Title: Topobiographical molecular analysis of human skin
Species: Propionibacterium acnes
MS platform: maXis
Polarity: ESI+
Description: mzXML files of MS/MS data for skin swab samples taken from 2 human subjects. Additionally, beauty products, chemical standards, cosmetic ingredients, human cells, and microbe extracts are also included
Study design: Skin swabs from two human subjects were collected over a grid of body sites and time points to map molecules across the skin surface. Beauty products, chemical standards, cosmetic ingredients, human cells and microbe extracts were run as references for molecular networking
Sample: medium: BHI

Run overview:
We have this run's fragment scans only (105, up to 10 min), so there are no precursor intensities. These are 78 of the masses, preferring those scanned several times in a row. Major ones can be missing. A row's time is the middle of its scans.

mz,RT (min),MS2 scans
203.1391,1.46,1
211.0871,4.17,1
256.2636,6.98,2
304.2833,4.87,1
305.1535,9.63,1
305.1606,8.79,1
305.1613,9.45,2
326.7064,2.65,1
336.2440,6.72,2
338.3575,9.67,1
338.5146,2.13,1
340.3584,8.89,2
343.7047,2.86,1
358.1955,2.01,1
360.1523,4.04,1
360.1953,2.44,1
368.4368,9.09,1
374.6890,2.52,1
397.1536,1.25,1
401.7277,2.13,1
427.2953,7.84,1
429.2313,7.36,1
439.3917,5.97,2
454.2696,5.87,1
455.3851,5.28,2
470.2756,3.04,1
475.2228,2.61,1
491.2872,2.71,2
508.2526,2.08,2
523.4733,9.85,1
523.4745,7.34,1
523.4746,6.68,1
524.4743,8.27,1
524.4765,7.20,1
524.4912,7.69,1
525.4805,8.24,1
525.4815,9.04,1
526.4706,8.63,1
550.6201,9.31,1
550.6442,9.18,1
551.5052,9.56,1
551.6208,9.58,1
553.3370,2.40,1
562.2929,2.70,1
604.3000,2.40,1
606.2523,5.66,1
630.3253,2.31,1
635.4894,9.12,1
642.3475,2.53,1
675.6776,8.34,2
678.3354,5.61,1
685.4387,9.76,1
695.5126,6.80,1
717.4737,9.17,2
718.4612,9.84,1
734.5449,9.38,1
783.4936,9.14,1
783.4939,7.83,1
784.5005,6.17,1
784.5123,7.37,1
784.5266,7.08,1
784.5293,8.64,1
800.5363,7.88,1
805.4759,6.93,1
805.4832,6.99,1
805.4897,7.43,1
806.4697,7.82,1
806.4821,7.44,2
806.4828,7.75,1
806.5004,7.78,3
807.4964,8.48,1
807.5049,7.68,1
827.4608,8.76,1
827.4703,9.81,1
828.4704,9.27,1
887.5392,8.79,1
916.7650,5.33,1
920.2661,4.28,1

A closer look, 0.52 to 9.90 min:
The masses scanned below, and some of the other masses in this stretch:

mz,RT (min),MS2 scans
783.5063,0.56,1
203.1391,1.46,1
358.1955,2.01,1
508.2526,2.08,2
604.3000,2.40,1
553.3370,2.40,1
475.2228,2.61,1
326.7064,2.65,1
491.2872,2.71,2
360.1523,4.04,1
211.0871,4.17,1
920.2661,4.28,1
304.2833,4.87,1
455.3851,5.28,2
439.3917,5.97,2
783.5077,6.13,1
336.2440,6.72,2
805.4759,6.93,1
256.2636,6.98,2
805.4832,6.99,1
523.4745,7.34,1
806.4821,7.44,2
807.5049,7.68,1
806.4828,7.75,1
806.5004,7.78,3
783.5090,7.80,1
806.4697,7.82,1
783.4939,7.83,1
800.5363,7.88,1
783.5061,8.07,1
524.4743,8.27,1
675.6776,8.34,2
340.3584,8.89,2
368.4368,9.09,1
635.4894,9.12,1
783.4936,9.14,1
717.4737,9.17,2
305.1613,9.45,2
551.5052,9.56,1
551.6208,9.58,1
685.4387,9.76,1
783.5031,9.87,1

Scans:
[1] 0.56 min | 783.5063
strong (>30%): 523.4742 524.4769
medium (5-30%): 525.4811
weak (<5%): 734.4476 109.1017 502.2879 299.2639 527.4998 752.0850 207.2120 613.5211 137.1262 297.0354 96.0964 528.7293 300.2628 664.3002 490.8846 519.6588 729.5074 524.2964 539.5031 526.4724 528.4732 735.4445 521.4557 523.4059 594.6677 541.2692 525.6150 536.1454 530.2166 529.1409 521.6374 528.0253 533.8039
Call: Likely the lipid PI 30:0 (C39H75O13P, [M+H]+).
Fragment ions: 523.4742 C33H63O4+

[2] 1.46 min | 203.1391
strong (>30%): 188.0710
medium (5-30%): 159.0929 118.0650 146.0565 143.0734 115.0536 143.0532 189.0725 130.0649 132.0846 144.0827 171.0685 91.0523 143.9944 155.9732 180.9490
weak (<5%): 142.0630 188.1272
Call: Ion formula probably C9H19N2O3+. The call may need more than this one scan. Much of the strong signal is not assigned to this ion.

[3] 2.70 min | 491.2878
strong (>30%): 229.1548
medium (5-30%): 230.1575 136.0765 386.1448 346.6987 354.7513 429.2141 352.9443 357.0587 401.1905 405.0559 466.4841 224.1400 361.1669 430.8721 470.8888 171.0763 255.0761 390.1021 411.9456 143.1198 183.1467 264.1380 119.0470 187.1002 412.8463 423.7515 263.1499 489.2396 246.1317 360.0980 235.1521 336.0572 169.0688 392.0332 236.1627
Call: Tentatively tyrosyl-l-valyl-l-prolyl-l-leucine, CC(C)CC(NC(=O)C1CCCN1C(=O)C(NC(=O)C(N)Cc1ccc(O)cc1)C(C)C)C(=O)O or a related isomer (C25H38N4O6, [M+H]+). A better scan would help confirm this.
Fragment ions: 429.2141 C22H29N4O5+; 401.1905 C23H29O6+; 264.1380 C18H18NO+; 246.1317 C11H20NO5+; 236.1627 C14H22NO2+; 183.1467 C10H19N2O+; 171.0763 C7H11N2O3+; 169.0688 C5H13O6+; 136.0765 C8H10NO+
Ranked candidates for C25H38N4O6 [M+H]+: tyrosyl-l-valyl-l-prolyl-l-leucine, CC(C)CC(NC(=O)C1CCCN1C(=O)C(NC(=O)C(N)Cc1ccc(O)cc1)C(C)C)C(=O)O (37%); CCC(C)C(NC(=O)C1CCCN1C(=O)C(NC(=O)C(N)Cc1ccc(O)cc1)C(C)C)C(=O)O (in silico) (7%); none of these (56%)

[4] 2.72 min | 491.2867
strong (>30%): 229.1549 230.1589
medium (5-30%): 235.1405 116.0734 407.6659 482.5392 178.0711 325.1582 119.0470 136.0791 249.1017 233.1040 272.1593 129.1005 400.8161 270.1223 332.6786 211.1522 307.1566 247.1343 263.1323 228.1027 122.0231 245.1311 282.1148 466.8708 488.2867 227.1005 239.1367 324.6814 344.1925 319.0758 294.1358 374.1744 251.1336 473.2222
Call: Ion formula probably C25H39N4O6+.
Fragment ions: 307.1566 C11H23N4O6+; 272.1593 C12H22N3O4+; 270.1223 C15H16N3O2+; 263.1323 C9H19N4O5+; 251.1336 C8H19N4O5+; 249.1017 C16H13N2O+; 245.1311 C19H17+; 239.1367 C12H19N2O3+; 228.1027 C14H14NO2+; 227.1005 C10H15N2O4+; 211.1522 C10H19N4O+; 178.0711 C6H12NO5+; 129.1005 C6H13N2O+; 122.0231 C6H4NO2+
Ranked candidates for C25H38N4O6 [M+H]+: tyrosyl-l-valyl-l-prolyl-l-leucine, CC(C)CC(NC(=O)C1CCCN1C(=O)C(NC(=O)C(N)Cc1ccc(O)cc1)C(C)C)C(=O)O (29%); none of these (71%)

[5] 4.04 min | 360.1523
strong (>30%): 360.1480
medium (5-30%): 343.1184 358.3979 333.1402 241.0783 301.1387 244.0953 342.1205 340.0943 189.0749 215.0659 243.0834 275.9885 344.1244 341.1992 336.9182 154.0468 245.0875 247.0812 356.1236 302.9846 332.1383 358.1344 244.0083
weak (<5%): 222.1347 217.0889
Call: Ion formula probably C25H18N3+. A better scan would help confirm this.

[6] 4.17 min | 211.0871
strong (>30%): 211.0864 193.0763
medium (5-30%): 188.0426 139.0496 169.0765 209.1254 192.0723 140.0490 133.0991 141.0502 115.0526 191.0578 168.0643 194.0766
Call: Ion formula probably C13H11N2O+.
Fragment ions: 211.0864 C13H11N2O+ precursor; 193.0763 C13H9N2+; 169.0765 C11H9N2+; 140.0490 C10H6N+; 115.0526 C9H7+

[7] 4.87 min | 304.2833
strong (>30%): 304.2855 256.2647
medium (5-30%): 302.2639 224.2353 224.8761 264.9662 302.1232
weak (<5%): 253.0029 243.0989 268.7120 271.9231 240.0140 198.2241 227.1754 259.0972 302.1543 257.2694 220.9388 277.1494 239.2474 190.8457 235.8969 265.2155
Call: Ion formula probably C17H38NO3+. A better scan would help confirm this.

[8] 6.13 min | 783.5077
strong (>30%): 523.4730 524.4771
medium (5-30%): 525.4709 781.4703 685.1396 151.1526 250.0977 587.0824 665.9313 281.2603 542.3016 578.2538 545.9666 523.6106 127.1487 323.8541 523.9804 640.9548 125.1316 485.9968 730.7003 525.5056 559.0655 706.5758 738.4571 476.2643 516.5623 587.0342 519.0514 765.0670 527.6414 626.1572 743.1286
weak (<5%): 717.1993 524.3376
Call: A weak lead: PI 30:0, C39H75O13P, [M+H]+.
Fragment ions: 525.5056 C37H65O+; 523.4730 C33H63O4+; 127.1487 C9H19+; 125.1316 C9H17+

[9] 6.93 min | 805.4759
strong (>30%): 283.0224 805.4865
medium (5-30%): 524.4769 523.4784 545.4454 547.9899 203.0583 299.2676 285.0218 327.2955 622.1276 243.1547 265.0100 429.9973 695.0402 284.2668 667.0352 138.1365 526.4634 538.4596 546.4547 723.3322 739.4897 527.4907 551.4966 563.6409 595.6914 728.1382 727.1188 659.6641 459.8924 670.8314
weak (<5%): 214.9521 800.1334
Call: Ion formula probably C39H75NaO13P+. A better scan would help confirm this.

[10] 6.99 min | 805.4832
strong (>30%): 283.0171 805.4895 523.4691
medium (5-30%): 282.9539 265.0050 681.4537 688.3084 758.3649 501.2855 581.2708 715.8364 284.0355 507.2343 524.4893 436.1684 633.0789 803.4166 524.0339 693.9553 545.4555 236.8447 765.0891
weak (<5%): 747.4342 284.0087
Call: Likely the lipid PI 30:0 (C39H75O13P, [M+Na]+).

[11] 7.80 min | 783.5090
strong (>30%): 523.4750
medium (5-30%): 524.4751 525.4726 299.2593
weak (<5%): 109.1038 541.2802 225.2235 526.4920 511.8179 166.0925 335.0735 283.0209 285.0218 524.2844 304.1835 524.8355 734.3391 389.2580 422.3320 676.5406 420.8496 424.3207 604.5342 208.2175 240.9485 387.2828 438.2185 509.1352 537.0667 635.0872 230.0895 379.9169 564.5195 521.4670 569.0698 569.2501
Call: A weak lead: PI 30:0, C39H75O13P, [M+H]+.
Fragment ions: 523.4750 C33H63O4+; 299.2593 C18H35O3+

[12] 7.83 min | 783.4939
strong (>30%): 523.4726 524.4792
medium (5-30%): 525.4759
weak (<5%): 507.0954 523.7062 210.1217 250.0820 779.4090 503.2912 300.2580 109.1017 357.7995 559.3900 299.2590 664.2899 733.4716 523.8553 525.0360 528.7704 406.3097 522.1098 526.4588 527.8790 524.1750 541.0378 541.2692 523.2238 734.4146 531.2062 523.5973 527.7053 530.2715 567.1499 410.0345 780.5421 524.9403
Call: A weak lead: PI 30:0, C39H75O13P, [M+H]+.
Fragment ions: 523.4726 C33H63O4+

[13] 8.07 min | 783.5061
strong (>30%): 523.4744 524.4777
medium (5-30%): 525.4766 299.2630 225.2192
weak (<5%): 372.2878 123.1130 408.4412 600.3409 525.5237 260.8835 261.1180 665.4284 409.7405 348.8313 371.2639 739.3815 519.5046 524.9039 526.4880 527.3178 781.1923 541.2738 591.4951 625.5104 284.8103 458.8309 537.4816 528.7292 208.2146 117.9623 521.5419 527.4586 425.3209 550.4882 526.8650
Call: Likely the lipid PI 30:0 (C39H75O13P, [M+H]+).
Fragment ions: 523.4744 C33H63O4+; 225.2192 C15H29O+

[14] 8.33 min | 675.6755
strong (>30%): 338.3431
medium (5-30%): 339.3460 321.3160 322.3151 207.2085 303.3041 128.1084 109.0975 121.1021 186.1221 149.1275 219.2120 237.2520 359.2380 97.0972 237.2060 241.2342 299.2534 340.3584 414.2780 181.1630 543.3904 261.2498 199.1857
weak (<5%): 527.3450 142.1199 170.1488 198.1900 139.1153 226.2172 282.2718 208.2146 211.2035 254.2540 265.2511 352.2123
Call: Composition C44H87N2O2+; not identified further. A better scan would help confirm this.
Fragment ions: 340.3584 C22H46NO+; 338.3431 C22H44NO+; 321.3160 C22H41O+; 303.3041 C22H39+; 265.2511 C18H33O+; 261.2498 C14H33N2O2+; 226.2172 C14H28NO+; 219.2120 C16H27+; 211.2035 C14H27O+; 207.2085 C15H27+; 149.1275 C6H17N2O2+; 121.1021 C9H13+

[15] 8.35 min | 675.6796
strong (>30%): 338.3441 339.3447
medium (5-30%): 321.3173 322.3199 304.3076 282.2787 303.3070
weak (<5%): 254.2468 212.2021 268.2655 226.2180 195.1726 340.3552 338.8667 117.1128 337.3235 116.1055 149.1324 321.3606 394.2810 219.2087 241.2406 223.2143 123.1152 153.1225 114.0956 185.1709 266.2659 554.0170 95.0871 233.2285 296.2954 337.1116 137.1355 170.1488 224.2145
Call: Composition C44H87N2O2+; not identified further.

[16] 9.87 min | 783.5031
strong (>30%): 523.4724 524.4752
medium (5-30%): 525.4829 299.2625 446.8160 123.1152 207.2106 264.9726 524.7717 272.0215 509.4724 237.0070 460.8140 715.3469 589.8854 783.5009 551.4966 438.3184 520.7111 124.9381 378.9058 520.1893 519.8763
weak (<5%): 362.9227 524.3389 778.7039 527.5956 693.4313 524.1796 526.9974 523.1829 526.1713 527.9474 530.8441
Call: Likely the lipid PI 30:0 (C39H75O13P, [M+H]+).
Fragment ions: 783.5009 C39H76O13P+ precursor; 525.4829 C33H65O4+; 523.4724 C33H63O4+; 509.4724 C36H61O+; 264.9726 C7H6O9P+; 207.2106 C15H27+; 123.1152 C9H15+

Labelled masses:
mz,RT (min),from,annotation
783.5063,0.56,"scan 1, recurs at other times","likely PI 30:0, C39H75O13P [M+H]+ (perhaps background, or a peak's tail)"
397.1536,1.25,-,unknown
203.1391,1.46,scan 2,tentatively C9H19N2O3+ (the spectrum may be mixed)
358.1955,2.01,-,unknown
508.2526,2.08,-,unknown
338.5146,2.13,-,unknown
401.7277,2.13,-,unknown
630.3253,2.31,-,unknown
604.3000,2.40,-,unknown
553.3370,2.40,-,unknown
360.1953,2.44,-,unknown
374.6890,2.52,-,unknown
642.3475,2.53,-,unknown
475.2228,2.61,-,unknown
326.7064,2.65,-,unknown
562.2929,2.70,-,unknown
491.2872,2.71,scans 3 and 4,"tentatively tyrosyl-l-valyl-l-prolyl-l-leucine or an isomer, C25H38N4O6 [M+H]+"
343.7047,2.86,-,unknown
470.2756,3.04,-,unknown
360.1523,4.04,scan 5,tentatively C25H18N3+
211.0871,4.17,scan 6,tentatively C13H11N2O+
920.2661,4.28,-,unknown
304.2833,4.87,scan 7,tentatively C17H38NO3+
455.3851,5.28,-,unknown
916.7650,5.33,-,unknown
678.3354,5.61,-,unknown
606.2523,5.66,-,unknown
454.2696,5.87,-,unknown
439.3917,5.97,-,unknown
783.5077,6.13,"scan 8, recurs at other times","tentatively PI 30:0, C39H75O13P [M+H]+ (perhaps background, or a peak's tail)"
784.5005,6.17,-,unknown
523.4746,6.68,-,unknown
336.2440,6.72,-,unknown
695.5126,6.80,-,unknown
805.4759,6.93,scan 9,tentatively C39H75NaO13P+
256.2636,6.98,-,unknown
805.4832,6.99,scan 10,"likely PI 30:0, C39H75O13P [M+Na]+"
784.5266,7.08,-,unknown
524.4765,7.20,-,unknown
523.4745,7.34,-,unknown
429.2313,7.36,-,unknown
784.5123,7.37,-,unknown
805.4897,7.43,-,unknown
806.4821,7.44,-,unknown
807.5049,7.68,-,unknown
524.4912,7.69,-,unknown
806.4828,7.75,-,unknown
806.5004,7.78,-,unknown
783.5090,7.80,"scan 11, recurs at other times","tentatively PI 30:0, C39H75O13P [M+H]+ (perhaps background, or a peak's tail)"
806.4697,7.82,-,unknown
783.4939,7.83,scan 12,"tentatively PI 30:0, C39H75O13P [M+H]+"
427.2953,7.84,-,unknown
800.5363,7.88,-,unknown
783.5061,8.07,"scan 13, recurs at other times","likely PI 30:0, C39H75O13P [M+H]+ (perhaps background, or a peak's tail)"
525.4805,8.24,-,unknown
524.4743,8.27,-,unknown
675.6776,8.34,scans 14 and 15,probably C44H87N2O2+
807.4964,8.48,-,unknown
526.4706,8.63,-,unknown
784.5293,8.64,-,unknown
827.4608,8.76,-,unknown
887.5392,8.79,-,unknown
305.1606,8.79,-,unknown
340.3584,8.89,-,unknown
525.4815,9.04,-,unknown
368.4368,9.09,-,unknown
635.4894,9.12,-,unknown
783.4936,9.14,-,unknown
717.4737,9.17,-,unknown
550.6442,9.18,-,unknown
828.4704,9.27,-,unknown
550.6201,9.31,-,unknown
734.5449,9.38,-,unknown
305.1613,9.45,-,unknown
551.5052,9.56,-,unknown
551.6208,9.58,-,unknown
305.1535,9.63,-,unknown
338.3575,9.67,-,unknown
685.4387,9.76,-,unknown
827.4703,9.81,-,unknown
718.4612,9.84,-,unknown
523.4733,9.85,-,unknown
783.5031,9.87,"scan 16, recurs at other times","likely PI 30:0, C39H75O13P [M+H]+ (perhaps background, or a peak's tail)"